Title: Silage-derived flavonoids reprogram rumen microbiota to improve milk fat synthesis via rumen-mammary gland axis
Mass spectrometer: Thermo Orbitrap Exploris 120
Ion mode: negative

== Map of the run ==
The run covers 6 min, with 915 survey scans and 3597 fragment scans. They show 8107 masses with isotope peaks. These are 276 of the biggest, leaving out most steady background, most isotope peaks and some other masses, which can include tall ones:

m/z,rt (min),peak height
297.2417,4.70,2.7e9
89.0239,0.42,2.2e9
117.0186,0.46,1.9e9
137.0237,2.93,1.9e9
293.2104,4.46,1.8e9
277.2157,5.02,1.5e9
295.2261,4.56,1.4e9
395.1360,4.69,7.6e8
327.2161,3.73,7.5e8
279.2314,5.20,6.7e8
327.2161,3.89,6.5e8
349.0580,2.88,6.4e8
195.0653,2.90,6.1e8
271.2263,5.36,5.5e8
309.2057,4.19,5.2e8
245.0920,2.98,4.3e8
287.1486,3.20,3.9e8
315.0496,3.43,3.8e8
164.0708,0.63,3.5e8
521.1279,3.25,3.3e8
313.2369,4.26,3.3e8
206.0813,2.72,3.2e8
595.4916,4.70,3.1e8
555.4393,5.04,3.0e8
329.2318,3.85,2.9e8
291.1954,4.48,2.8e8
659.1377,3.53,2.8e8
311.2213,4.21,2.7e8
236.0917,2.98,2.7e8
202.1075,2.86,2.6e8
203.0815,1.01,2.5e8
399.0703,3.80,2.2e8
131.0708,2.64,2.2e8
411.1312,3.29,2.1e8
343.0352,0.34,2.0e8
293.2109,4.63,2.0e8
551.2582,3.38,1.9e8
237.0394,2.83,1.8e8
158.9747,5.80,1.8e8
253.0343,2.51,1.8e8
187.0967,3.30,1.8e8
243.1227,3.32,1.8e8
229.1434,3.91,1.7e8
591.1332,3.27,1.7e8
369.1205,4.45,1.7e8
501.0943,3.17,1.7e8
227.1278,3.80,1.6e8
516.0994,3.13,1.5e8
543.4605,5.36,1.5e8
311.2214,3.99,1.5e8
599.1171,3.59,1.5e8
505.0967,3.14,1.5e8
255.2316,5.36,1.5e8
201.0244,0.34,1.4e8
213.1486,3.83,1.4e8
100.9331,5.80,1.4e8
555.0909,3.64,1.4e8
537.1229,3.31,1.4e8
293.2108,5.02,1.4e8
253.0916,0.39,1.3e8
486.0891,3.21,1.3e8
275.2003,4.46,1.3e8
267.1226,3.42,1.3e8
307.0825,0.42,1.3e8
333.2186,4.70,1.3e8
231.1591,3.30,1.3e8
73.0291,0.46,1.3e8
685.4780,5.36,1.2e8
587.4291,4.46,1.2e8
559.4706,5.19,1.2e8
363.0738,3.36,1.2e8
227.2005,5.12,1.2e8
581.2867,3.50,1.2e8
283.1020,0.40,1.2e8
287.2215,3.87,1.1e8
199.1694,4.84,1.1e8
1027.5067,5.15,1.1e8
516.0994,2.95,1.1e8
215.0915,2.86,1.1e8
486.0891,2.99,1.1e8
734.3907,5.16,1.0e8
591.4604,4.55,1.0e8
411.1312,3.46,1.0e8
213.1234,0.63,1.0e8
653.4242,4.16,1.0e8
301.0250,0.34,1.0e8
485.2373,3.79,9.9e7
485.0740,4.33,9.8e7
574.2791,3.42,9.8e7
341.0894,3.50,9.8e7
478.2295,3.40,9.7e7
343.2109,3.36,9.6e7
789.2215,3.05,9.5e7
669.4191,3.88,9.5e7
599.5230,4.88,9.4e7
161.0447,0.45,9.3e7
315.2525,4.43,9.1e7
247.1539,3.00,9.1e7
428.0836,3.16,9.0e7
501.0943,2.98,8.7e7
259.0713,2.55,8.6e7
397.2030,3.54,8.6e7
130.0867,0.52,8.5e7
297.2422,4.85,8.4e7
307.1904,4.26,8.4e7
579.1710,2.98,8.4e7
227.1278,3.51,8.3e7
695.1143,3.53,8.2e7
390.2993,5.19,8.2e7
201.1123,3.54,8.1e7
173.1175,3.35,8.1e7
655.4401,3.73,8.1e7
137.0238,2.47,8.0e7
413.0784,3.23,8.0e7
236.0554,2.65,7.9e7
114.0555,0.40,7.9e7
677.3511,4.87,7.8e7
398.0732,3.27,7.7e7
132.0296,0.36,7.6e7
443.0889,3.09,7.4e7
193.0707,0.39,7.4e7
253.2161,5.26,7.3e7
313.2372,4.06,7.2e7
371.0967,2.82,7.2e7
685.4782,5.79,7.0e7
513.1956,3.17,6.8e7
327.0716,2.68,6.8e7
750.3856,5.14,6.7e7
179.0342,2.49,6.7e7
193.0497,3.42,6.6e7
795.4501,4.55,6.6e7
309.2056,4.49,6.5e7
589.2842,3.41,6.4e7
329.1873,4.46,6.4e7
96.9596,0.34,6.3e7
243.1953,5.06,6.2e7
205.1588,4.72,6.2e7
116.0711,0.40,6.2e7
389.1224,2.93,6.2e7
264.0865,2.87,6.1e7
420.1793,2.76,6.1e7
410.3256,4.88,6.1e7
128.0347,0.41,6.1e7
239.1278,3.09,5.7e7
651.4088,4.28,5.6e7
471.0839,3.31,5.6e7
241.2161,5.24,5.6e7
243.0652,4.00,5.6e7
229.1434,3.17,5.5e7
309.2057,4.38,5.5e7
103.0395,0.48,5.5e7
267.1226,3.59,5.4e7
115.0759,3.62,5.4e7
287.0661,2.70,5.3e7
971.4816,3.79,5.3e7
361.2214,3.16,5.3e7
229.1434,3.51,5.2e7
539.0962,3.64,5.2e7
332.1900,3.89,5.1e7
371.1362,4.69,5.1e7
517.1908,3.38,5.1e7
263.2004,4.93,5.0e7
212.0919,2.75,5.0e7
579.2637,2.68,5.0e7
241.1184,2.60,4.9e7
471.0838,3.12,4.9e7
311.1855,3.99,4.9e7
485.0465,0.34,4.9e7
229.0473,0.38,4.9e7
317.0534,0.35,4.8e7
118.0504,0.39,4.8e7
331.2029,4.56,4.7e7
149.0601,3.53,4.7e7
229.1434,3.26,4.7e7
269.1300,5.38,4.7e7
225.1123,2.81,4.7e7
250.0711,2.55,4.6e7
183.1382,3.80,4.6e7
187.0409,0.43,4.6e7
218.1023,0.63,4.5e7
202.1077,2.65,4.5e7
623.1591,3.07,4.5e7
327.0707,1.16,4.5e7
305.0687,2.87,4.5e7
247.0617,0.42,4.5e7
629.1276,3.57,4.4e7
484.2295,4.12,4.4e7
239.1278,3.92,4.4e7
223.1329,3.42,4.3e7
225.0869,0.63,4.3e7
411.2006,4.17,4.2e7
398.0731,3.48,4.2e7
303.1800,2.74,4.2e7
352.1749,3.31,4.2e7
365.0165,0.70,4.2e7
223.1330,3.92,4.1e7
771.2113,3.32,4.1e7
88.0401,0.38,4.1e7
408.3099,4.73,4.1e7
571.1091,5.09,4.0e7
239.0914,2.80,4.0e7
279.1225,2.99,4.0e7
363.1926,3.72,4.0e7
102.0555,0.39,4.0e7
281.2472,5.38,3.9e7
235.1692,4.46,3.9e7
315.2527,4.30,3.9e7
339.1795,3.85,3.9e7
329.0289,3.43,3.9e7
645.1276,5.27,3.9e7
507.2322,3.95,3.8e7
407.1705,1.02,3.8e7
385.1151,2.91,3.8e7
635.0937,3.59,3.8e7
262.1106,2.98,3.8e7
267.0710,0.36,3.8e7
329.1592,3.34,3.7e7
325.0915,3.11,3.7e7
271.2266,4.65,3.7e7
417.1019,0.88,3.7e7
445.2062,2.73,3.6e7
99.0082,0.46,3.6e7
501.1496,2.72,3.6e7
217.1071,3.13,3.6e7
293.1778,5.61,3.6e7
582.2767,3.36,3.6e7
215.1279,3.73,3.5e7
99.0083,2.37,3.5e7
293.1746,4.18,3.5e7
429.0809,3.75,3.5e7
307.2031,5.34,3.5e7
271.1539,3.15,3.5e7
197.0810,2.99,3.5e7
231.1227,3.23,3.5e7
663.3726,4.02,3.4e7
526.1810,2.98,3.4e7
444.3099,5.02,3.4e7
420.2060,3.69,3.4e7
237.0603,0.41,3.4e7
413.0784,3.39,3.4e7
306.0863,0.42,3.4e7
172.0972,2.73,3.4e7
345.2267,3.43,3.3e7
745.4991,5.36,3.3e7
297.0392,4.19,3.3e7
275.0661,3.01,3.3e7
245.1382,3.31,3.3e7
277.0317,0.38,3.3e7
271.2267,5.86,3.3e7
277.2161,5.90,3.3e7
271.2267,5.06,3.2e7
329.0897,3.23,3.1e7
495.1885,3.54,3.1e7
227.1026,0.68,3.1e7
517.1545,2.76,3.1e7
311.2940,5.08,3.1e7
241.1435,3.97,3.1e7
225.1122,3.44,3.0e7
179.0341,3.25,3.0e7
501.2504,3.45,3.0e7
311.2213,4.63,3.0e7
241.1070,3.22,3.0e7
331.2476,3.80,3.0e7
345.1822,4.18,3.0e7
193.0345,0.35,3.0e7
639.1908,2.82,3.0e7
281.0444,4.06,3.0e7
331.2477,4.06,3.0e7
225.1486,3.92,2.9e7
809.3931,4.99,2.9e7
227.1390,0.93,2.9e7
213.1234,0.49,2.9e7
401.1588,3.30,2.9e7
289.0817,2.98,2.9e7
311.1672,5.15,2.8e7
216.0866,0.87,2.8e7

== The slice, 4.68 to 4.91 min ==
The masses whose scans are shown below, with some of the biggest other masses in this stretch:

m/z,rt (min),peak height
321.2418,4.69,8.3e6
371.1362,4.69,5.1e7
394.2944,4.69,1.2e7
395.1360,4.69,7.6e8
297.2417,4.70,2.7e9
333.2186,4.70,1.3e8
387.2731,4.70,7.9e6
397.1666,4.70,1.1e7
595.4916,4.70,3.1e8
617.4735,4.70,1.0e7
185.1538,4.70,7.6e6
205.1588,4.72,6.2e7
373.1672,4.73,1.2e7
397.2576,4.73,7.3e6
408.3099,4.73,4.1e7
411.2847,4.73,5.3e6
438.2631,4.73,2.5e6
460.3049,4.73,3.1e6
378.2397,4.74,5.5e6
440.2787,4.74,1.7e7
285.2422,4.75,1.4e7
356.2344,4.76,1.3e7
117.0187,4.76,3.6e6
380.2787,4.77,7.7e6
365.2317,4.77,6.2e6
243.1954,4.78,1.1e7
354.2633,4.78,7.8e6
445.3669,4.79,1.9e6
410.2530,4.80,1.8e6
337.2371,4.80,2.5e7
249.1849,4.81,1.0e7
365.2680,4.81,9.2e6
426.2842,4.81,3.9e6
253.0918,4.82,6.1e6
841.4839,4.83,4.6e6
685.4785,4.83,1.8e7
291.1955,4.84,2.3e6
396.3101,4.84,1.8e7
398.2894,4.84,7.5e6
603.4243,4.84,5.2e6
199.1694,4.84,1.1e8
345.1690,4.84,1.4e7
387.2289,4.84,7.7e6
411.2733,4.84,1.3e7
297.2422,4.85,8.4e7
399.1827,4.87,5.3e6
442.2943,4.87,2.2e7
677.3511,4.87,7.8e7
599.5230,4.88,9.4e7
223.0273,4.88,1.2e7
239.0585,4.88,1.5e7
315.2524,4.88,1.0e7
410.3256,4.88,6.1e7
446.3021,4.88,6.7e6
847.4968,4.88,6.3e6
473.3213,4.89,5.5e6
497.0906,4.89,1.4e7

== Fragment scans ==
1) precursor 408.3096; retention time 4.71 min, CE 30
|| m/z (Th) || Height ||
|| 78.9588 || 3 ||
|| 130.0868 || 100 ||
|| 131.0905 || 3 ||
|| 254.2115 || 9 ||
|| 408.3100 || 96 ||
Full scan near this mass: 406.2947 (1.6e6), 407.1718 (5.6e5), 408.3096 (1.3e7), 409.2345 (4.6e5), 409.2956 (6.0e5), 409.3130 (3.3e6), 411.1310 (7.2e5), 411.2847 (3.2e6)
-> Ion C24H42NO4-, likely [M-H]- of C24H43NO4; structure open. Class: Carboxylic acids and derivatives.
Peak formulas, by exact mass: m/z 130.0868 C6H12NO2- | m/z 254.2115 C15H28NO2- | m/z 408.3100 precursor

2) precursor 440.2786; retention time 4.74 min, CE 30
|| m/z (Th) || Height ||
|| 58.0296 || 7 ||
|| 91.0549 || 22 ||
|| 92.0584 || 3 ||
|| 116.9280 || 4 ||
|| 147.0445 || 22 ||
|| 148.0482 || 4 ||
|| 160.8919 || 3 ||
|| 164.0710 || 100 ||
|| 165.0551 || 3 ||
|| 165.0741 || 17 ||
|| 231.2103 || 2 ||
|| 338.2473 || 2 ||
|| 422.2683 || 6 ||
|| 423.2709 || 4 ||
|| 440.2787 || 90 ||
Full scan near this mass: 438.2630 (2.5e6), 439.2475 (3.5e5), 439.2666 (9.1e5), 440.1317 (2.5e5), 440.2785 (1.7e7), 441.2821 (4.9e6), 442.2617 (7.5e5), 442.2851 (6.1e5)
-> Ion C27H38NO4-, likely [M-H]- of C27H39NO4; structure open. Class: Carboxylic acids and derivatives.
Peak formulas, by exact mass: m/z 58.0296 C2H4NO- | m/z 91.0549 C7H7- | m/z 147.0445 C9H7O2- | m/z 164.0710 C9H10NO2- | m/z 422.2683 C27H36NO3- (H2O lost) | m/z 440.2787 precursor

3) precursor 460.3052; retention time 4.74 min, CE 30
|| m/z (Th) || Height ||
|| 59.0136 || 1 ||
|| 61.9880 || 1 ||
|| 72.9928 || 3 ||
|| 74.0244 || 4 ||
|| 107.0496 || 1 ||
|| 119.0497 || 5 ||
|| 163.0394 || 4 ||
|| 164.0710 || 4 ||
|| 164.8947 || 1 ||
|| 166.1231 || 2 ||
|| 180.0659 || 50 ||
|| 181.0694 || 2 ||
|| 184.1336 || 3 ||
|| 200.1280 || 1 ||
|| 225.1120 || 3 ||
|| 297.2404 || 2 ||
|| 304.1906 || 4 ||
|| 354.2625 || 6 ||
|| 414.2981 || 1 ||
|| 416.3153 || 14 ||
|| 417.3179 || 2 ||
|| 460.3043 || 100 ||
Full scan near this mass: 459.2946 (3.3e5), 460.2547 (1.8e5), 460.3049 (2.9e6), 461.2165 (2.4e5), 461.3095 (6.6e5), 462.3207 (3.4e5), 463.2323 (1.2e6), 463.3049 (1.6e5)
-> Ion C27H42NO5-, likely [M-H]- of C27H43NO5; structure open. Class: Carboxylic acids and derivatives.
Peak formulas, by exact mass: m/z 72.9928 C2HO3- | m/z 74.0244 C2H4NO2- | m/z 119.0497 C8H7O- | m/z 163.0394 C9H7O3- | m/z 164.0710 C9H10NO2- | m/z 180.0659 C9H10NO3- | m/z 184.1336 C10H18NO2- | m/z 225.1120 C12H17O4- | m/z 304.1906 C18H26NO3- | m/z 354.2625 C20H36NO4- | m/z 416.3153 C26H42NO3- (CO2 lost) | m/z 460.3043 precursor

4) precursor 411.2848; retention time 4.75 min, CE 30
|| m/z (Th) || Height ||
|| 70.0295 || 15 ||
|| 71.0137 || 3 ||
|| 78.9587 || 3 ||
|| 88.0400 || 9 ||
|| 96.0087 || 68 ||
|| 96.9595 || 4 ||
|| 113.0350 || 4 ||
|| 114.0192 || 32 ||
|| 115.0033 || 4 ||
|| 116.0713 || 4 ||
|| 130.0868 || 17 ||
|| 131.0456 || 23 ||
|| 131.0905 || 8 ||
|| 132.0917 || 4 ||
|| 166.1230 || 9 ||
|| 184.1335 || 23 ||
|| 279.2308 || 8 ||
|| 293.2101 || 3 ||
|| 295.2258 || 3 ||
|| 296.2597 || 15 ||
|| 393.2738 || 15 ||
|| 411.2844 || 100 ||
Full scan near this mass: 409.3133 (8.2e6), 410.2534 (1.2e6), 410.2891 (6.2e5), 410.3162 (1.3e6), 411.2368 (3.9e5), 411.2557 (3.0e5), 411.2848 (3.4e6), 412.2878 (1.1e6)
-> Ion C22H39N2O5-, likely [M-H]- of C22H40N2O5; structure open. Class: Carboxylic acids and derivatives.
Peak formulas, by exact mass: m/z 70.0295 C3H4NO- | m/z 71.0137 C3H3O2- | m/z 88.0400 C3H6NO2- | m/z 96.0087 C4H2NO2- | m/z 113.0350 C4H5N2O2- | m/z 114.0192 C4H4NO3- | m/z 115.0033 C4H3O4- | m/z 116.0713 C5H10NO2- | m/z 130.0868 C6H12NO2- | m/z 131.0456 C4H7N2O3- | m/z 166.1230 C10H16NO- | m/z 184.1335 C10H18NO2- | m/z 279.2308 C18H31O2- | m/z 293.2101 C18H29O3- | m/z 295.2258 C18H31O3- | m/z 393.2738 C22H37N2O4- (H2O lost) | m/z 411.2844 precursor

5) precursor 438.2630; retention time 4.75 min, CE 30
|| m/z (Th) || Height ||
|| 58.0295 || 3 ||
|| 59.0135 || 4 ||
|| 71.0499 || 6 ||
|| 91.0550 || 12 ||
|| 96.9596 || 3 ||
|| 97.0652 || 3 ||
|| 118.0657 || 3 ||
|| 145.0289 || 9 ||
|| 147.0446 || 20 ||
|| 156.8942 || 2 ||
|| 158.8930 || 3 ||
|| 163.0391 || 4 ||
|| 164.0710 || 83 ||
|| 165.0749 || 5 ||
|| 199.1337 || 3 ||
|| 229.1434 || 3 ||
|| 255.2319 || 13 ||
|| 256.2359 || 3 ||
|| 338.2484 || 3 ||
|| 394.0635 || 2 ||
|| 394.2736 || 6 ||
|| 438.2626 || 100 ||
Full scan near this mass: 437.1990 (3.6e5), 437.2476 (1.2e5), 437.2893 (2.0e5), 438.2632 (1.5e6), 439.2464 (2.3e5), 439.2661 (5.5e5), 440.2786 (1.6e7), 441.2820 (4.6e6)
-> Ion formula C27H36NO4-; adduct and structure open. Class: Carboxylic acids and derivatives.
Peak formulas, by exact mass: m/z 59.0135 C2H3O2- | m/z 71.0499 C4H7O- | m/z 91.0550 C7H7- | m/z 97.0652 C6H9O- | m/z 145.0289 C9H5O2- | m/z 147.0446 C9H7O2- | m/z 163.0391 C9H7O3- | m/z 164.0710 C9H10NO2- | m/z 199.1337 C11H19O3- | m/z 394.2736 C26H36NO2- (CO2 lost) | m/z 438.2626 precursor

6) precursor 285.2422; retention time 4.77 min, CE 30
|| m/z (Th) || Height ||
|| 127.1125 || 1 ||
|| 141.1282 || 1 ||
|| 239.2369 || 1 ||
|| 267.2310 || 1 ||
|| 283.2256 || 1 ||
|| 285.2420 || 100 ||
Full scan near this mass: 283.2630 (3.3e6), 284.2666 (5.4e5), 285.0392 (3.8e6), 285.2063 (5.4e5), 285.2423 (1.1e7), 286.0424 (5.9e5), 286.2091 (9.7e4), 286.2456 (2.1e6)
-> Ion formula C17H33O3-; adduct and structure open. Class: Fatty Acyls.
Peak formulas, by exact mass: m/z 127.1125 C8H15O- | m/z 141.1282 C9H17O- | m/z 239.2369 C16H31O- (CH2O2 lost) | m/z 267.2310 C17H31O2- (H2O lost) | m/z 285.2420 precursor

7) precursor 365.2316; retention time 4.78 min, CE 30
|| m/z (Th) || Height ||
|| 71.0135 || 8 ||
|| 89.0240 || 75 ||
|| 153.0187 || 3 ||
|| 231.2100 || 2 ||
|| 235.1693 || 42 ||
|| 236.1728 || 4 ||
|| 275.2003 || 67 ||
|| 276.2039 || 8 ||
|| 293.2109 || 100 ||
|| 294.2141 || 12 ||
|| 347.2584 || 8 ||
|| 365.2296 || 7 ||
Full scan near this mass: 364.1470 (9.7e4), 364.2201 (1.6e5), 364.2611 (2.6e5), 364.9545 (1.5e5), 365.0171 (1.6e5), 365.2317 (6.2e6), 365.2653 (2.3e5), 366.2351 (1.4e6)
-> Ion formula C21H33O5-; adduct and structure open. Class: Fatty Acyls.
Peak formulas, by exact mass: m/z 71.0135 C3H3O2- | m/z 89.0240 C3H5O3- | m/z 235.1693 C15H23O2- | m/z 275.2003 C18H27O2- (C3H6O3 lost) | m/z 293.2109 C18H29O3- (C3H4O2 lost) | m/z 365.2296 precursor

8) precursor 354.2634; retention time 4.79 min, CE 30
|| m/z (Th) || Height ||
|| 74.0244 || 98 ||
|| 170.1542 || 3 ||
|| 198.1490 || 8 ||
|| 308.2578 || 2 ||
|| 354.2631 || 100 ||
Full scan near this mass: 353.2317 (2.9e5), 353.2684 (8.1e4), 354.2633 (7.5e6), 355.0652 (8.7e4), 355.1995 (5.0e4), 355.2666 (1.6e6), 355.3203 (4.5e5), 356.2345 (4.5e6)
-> Ion formula C20H36NO4-; adduct and structure open. Class: Carboxylic acids and derivatives.
Peak formulas, by exact mass: m/z 74.0244 C2H4NO2- | m/z 198.1490 C11H20NO2- | m/z 354.2631 precursor

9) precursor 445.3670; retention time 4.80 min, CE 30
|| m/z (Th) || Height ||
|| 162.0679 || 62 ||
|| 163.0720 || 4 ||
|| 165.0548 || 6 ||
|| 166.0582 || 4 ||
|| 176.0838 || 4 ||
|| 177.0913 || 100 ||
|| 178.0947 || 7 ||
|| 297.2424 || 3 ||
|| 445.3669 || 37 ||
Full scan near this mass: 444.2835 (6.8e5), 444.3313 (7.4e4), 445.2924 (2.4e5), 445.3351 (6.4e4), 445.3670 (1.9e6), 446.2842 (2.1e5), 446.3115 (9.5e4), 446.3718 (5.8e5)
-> [M-H]- of C29H50O3; probably Tocopherylquinone, CC1=C(C)C(=O)C(CCC(C)(O)CCCC(C)CCCC(C)CCCC(C)C)=C(C)C1=O or a near isomer. Class: Prenol lipids.
Peak formulas, by exact mass: m/z 162.0679 C10H10O2-• | m/z 165.0548 C9H9O3- | m/z 177.0913 C11H13O2- | m/z 445.3669 precursor

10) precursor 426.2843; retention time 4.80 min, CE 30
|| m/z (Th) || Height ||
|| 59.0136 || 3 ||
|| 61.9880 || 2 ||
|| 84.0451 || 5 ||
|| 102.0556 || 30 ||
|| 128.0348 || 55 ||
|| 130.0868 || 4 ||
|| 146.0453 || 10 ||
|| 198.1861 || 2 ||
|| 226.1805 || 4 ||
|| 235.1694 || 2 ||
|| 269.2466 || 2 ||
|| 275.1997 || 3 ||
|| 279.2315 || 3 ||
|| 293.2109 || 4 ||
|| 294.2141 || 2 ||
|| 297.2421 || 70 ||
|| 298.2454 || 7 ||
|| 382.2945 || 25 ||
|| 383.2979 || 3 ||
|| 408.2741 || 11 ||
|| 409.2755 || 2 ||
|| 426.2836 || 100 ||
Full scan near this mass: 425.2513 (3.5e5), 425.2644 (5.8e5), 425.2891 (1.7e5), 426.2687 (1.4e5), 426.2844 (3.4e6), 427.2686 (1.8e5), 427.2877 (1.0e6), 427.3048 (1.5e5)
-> Ion formula C23H40NO6-; adduct and structure open. Class: Carboxylic acids and derivatives.
Peak formulas, by exact mass: m/z 59.0136 C2H3O2- | m/z 84.0451 C4H6NO- | m/z 102.0556 C4H8NO2- | m/z 128.0348 C5H6NO3- | m/z 130.0868 C6H12NO2- | m/z 146.0453 C5H8NO4- | m/z 226.1805 C13H24NO2- | m/z 275.1997 C18H27O2- | m/z 293.2109 C18H29O3- | m/z 297.2421 C18H33O3- | m/z 382.2945 C22H40NO4- (CO2 lost) | m/z 408.2741 C23H38NO5- (H2O lost) | m/z 426.2836 precursor

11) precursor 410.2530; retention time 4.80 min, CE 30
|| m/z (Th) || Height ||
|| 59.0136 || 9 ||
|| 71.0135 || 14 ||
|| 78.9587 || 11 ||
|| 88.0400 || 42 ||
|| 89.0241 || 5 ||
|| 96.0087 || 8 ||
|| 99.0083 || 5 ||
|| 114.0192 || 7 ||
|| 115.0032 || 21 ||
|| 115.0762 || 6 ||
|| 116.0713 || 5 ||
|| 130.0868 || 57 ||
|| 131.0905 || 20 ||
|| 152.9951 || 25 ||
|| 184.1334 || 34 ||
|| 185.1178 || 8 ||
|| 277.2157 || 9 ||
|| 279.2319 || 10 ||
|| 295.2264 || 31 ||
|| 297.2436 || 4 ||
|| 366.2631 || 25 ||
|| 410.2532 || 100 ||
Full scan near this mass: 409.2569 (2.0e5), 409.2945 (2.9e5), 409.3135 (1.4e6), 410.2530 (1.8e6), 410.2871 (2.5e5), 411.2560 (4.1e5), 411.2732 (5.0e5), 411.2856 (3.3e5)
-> Ion C22H36NO6-, likely [M-H]- of C22H37NO6; structure open.
Peak formulas, by exact mass: m/z 59.0136 C2H3O2- | m/z 71.0135 C3H3O2- | m/z 88.0400 C3H6NO2- | m/z 89.0241 C3H5O3- | m/z 96.0087 C4H2NO2- | m/z 99.0083 C4H3O3- | m/z 114.0192 C4H4NO3- | m/z 115.0032 C4H3O4- | m/z 115.0762 C6H11O2- | m/z 116.0713 C5H10NO2- | m/z 130.0868 C6H12NO2- | m/z 184.1334 C10H18NO2- | m/z 185.1178 C10H17O3- | m/z 277.2157 C18H29O2- | m/z 279.2319 C18H31O2- | m/z 295.2264 C18H31O3- | m/z 366.2631 C21H36NO4- (CO2 lost) | m/z 410.2532 precursor

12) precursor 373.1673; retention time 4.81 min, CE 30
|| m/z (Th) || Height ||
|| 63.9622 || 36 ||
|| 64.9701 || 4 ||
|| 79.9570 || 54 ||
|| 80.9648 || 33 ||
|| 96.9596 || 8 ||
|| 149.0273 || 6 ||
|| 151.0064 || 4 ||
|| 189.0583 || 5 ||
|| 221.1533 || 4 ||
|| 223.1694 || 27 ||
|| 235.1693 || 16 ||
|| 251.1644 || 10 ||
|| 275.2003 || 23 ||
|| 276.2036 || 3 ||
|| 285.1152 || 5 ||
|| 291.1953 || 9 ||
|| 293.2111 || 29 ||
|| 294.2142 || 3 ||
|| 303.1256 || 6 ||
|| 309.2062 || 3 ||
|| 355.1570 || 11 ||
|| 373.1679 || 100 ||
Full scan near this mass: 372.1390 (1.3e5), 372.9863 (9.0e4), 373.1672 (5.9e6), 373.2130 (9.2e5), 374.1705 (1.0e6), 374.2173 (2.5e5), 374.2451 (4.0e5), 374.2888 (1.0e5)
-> Ion C18H29O6S-, likely [M-H]- of C18H30O6S; structure open. A better scan would help confirm this.
Peak formulas, by exact mass: m/z 64.9701 HO2S- | m/z 80.9648 HO3S- | m/z 96.9596 HO4S- | m/z 149.0273 C5H9O3S- | m/z 151.0064 C4H7O4S- | m/z 189.0583 C8H13O3S- | m/z 221.1533 C14H21O2- | m/z 223.1694 C14H23O2- | m/z 235.1693 C15H23O2- | m/z 251.1644 C15H23O3- | m/z 275.2003 C18H27O2- (H2O4S lost) | m/z 285.1152 C14H21O4S- (C4H8O2 lost) | m/z 291.1953 C18H27O3- (H2O3S lost) | m/z 293.2111 C18H29O3- (SO3 lost) | m/z 303.1256 C14H23O5S- (C4H6O lost) | m/z 309.2062 C18H29O4- (O2S lost) | m/z 355.1570 C18H27O5S- (H2O lost) | m/z 373.1679 precursor

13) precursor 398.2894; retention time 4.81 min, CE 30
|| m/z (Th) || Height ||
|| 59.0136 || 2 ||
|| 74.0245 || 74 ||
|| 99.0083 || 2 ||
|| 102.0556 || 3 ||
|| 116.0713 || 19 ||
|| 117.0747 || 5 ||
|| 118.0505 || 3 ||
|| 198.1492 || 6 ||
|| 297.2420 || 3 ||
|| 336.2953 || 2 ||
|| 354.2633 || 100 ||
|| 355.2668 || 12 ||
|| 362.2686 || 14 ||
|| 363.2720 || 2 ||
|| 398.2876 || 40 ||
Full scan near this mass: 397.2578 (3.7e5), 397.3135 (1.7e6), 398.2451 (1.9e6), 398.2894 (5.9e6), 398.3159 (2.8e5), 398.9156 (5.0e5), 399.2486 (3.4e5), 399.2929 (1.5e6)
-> Ion formula C22H40NO5-; adduct and structure open. Class: Carboxylic acids and derivatives.
Peak formulas, by exact mass: m/z 74.0245 C2H4NO2- | m/z 116.0713 C5H10NO2- | m/z 198.1492 C11H20NO2- | m/z 354.2633 C20H36NO4- (C2H4O lost) | m/z 362.2686 C22H36NO3- (2 H2O lost) | m/z 398.2876 precursor

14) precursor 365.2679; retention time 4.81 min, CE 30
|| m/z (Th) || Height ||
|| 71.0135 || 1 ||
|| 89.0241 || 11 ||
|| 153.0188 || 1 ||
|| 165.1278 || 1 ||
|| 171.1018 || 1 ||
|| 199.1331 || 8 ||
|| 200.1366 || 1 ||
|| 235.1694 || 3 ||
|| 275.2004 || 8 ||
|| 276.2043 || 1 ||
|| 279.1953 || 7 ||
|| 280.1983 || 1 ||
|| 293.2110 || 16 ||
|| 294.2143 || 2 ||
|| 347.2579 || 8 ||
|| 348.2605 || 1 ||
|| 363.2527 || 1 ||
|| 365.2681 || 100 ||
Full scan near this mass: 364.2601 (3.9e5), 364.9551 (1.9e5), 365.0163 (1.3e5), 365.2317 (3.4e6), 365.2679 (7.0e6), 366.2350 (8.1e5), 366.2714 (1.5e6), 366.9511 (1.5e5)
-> Ion C22H37O4-, likely [M-H]- of C22H38O4; structure open.
Peak formulas, by exact mass: m/z 71.0135 C3H3O2- | m/z 89.0241 C3H5O3- | m/z 153.0188 C7H5O4- | m/z 165.1278 C11H17O- | m/z 171.1018 C9H15O3- | m/z 199.1331 C11H19O3- | m/z 235.1694 C15H23O2- | m/z 275.2004 C18H27O2- (C4H10O2 lost) | m/z 279.1953 C17H27O3- (C5H10O lost) | m/z 293.2110 C18H29O3- (C4H8O lost) | m/z 347.2579 C22H35O3- (H2O lost) | m/z 365.2681 precursor

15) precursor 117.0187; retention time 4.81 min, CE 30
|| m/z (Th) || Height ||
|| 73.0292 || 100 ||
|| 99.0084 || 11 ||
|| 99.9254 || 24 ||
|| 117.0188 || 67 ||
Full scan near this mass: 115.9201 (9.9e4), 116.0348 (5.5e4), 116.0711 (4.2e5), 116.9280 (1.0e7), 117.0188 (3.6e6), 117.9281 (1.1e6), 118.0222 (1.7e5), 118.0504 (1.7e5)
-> Ion C4H5O4-, likely [M-H]- of C4H6O4; structure open.
Peak formulas, by exact mass: m/z 73.0292 C3H5O2- (CO2 lost) | m/z 99.0084 C4H3O3- (H2O lost) | m/z 117.0188 precursor
Candidates for C4H6O4 [M-H]-, with the chance of each: Succinic acid, O=C(O)CCC(=O)O (38%) | something else (62%)

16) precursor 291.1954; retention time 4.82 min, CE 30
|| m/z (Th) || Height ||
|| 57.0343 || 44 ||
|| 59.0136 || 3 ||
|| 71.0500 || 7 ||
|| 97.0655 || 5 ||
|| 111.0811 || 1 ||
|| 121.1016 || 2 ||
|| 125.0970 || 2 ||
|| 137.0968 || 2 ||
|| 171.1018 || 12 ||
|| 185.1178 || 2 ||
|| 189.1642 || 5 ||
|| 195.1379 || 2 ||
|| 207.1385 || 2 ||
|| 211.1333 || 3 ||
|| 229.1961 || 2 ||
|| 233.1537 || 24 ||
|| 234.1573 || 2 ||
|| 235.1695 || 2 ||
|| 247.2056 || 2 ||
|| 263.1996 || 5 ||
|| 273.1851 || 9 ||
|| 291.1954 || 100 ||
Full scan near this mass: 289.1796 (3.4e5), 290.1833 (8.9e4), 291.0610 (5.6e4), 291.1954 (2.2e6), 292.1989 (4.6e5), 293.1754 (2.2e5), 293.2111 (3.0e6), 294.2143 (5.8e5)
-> Ion formula C18H27O3-; adduct and structure open. Class: Fatty Acyls.
Peak formulas, by exact mass: m/z 57.0343 C3H5O- | m/z 59.0136 C2H3O2- | m/z 71.0500 C4H7O- | m/z 97.0655 C6H9O- | m/z 137.0968 C9H13O- | m/z 171.1018 C9H15O3- | m/z 185.1178 C10H17O3- | m/z 189.1642 C14H21- | m/z 211.1333 C12H19O3- (C6H8 lost) | m/z 229.1961 C17H25- (CH2O3 lost) | m/z 233.1537 C15H21O2- (C3H6O lost) | m/z 235.1695 C15H23O2- (C3H4O lost) | m/z 247.2056 C17H27O- (CO2 lost) | m/z 263.1996 C17H27O2- (CO lost) | m/z 273.1851 C18H25O2- (H2O lost) | m/z 291.1954 precursor

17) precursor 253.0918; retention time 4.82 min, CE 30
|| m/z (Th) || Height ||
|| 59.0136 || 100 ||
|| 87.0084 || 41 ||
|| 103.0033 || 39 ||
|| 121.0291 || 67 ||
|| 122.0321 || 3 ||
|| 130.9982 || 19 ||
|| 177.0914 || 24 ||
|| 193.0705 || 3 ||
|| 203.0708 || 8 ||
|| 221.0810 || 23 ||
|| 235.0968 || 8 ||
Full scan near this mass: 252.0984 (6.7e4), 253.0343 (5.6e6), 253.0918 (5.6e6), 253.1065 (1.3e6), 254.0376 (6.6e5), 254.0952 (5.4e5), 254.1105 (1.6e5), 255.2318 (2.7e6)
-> Ion formula C9H17O8-; adduct and structure open.
Peak formulas, by exact mass: m/z 59.0136 C2H3O2- | m/z 87.0084 C3H3O3- | m/z 103.0033 C3H3O4- | m/z 121.0291 C7H5O2- | m/z 130.9982 C4H3O5-
Candidates for C7H14O6 [M+CH3COO]-, with the chance of each: Quebrachitol, COC1C(O)C(O)C(O)C(O)C1O (10%) | Methyl beta-galactoside, COC1OC(CO)C(O)C(O)C1O (4%) | something else (86%)

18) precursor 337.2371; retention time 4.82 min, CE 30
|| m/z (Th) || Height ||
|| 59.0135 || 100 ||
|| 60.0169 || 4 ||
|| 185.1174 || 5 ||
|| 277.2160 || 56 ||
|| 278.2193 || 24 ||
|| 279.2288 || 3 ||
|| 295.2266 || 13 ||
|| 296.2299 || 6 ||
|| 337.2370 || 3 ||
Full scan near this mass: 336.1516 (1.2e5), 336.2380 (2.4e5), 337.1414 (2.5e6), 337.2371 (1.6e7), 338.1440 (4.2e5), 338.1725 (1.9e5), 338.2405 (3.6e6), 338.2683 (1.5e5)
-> Ion formula C20H33O4-; adduct and structure open.
Peak formulas, by exact mass: m/z 59.0135 C2H3O2- | m/z 185.1174 C10H17O3- | m/z 277.2160 C18H29O2- (C2H4O2 lost) | m/z 295.2266 C18H31O3- (C2H2O lost) | m/z 337.2370 precursor

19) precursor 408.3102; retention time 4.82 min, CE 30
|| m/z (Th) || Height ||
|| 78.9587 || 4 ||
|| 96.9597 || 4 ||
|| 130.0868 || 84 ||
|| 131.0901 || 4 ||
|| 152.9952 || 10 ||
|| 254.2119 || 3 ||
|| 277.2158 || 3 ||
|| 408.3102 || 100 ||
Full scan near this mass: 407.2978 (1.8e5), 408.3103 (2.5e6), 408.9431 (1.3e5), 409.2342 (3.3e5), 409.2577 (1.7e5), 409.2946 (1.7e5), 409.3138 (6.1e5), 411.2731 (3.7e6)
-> Ion C24H42NO4-, likely [M-H]- of C24H43NO4; structure open. Class: Carboxylic acids and derivatives.
Peak formulas, by exact mass: m/z 130.0868 C6H12NO2- | m/z 408.3102 precursor

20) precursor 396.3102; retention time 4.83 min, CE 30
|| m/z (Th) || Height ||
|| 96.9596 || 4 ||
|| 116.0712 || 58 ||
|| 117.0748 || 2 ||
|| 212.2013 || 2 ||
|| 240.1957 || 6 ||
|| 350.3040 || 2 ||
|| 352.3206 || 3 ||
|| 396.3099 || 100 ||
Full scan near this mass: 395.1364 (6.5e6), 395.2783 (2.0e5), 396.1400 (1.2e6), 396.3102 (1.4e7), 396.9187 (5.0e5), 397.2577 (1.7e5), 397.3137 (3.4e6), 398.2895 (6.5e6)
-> Ion C23H42NO4-, likely [M-H]- of C23H43NO4; structure open. Class: Carboxylic acids and derivatives.
Peak formulas, by exact mass: m/z 116.0712 C5H10NO2- | m/z 240.1957 C14H26NO2- | m/z 352.3206 C22H42NO2- (CO2 lost) | m/z 396.3099 precursor

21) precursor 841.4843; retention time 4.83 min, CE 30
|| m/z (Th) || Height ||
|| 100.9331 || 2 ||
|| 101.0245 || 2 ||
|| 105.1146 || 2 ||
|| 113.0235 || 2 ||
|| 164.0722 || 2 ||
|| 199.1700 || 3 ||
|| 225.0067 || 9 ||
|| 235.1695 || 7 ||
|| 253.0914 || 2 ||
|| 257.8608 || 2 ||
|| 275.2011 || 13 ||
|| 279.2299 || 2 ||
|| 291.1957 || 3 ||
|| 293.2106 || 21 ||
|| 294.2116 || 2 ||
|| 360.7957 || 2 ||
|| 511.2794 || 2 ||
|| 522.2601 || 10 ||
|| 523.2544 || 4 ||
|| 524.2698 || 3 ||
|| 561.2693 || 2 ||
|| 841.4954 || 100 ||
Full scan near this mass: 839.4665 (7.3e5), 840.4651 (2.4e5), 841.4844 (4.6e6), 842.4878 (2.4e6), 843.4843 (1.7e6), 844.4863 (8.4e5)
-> Fragments with one fitting formula: 113.0235 C5H5O3-, 101.0245 C4H5O3-.

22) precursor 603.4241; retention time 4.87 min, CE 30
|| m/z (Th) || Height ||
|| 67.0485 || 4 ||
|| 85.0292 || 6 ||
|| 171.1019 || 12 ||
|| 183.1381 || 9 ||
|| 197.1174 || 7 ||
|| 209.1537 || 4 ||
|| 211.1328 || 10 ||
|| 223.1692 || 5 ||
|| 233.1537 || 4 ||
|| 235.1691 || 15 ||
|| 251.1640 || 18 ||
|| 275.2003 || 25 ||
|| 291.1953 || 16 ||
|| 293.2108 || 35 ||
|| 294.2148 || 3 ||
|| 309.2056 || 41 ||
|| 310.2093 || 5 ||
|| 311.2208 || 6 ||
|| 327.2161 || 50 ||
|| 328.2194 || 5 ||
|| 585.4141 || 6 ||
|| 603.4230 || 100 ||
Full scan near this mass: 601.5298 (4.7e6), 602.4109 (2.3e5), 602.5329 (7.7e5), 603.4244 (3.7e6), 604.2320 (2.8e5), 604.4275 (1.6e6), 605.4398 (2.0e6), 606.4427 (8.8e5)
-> Ion formula C36H59O7-; adduct and structure open.
Peak formulas, by exact mass: m/z 85.0292 C4H5O2- | m/z 171.1019 C9H15O3- | m/z 183.1381 C11H19O2- | m/z 197.1174 C11H17O3- | m/z 209.1537 C13H21O2- | m/z 211.1328 C12H19O3- | m/z 223.1692 C14H23O2- | m/z 233.1537 C15H21O2- | m/z 235.1691 C15H23O2- | m/z 251.1640 C15H23O3- | m/z 275.2003 C18H27O2- | m/z 291.1953 C18H27O3- | m/z 293.2108 C18H29O3- | m/z 309.2056 C18H29O4- | m/z 311.2208 C18H31O4- | m/z 327.2161 C18H31O5- | m/z 585.4141 C36H57O6- (H2O lost) | m/z 603.4230 precursor

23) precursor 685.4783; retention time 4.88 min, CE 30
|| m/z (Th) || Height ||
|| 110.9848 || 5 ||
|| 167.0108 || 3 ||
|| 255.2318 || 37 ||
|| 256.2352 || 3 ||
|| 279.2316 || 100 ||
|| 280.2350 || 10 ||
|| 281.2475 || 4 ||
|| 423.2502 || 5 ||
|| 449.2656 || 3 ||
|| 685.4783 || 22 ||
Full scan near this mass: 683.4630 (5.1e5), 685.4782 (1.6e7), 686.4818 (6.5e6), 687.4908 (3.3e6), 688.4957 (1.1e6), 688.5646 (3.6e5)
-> Ion C38H70O8P-, likely [M-H]- of C38H71O8P; structure open. Class: Glycerophospholipids.
Peak formulas, by exact mass: m/z 110.9848 CH4O4P- | m/z 255.2318 C16H31O2- | m/z 279.2316 C18H31O2- | m/z 281.2475 C18H33O2- | m/z 423.2502 C20H40O7P- | m/z 685.4783 precursor
Candidates for C38H71O8P [M-H]-, with the chance of each: CCCCCC=CCC=CCCCCCCCC(=O)OCC(COP(=O)(O)OC)OC(=O)CCCCCCCCCCCCCCC (in silico) (13%) | CCCCCCC=CCCCCCCCC(=O)OCC(COP(=O)(O)OC)OC(=O)CCCCCCCC=CCCCCCCCC (11%) | CCCCCCCC=CCCCCCCCC(=O)OCC(COP(=O)(O)OC)OC(=O)CCCCCCCC=CCCCCCCC (4%) | something else (72%)

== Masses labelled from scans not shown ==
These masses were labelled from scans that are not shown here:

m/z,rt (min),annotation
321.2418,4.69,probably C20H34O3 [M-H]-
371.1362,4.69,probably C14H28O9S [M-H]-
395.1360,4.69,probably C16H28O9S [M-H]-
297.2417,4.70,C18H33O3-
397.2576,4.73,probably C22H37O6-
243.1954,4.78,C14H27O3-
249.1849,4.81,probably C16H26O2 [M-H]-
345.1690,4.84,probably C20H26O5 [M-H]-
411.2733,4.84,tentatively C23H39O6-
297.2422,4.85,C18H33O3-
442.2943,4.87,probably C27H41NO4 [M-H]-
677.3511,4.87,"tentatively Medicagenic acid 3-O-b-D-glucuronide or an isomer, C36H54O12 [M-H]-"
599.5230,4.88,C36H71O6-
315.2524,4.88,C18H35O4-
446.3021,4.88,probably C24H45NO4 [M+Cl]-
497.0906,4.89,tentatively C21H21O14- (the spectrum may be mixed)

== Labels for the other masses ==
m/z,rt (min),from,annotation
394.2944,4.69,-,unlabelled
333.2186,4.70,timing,probably [M+Cl]- of the molecule that gives 297.2417 (C18H34O3)
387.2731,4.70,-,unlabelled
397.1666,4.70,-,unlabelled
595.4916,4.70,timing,probably [2M-H]- of the molecule that gives 297.2417 (C18H34O3)
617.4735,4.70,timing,probably [2M+Na-2H]- of the molecule that gives 297.2417 (C18H34O3)
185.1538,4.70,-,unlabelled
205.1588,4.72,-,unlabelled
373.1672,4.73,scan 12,probably C18H30O6S [M-H]-
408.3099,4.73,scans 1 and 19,probably C24H43NO4 [M-H]-
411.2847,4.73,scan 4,probably C22H40N2O5 [M-H]-
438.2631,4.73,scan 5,C27H36NO4-
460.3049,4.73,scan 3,probably C27H43NO5 [M-H]-
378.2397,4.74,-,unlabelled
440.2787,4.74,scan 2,probably C27H39NO4 [M-H]-
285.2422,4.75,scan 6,C17H33O3-
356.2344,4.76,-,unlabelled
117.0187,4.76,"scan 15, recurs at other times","probably C4H6O4 [M-H]- (perhaps background, or a peak's tail)"
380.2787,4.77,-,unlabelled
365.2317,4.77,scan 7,C21H33O5-
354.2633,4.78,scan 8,C20H36NO4-
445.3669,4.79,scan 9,"likely Tocopherylquinone or an isomer, C29H50O3 [M-H]-"
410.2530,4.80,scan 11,probably C22H37NO6 [M-H]-
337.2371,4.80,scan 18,C20H33O4-
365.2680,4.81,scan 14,probably C22H38O4 [M-H]-
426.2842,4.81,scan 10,C23H40NO6-
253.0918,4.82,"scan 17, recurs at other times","C9H17O8- (perhaps background, or a peak's tail)"
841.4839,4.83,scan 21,unlabelled
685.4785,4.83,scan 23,probably C38H71O8P [M-H]-
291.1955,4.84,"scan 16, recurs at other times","C18H27O3- (perhaps background, or a peak's tail)"
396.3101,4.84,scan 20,probably C23H43NO4 [M-H]-
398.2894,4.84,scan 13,C22H40NO5-
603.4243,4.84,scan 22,C36H59O7-
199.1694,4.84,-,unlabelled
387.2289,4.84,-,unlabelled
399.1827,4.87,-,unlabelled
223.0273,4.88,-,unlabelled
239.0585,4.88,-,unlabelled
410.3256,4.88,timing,probably [M-H]- of the molecule that gives 446.3021 (C24H45NO4)
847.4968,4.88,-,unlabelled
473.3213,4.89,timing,probably [M+NO3]- of the molecule that gives 446.3021 (C24H45NO4)

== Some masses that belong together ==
- At 4.70 min, 4 masses probably come from one molecule, C18H34O3: 297.2417 [M-H]-, 333.2186 [M+Cl]-, 595.4916 [2M-H]- and 617.4735 [2M+Na-2H]-.
- At 4.88 min, 3 masses probably come from one molecule, C24H45NO4: 446.3021 [M+Cl]-, 410.3256 [M-H]- and 473.3213 [M+NO3]-.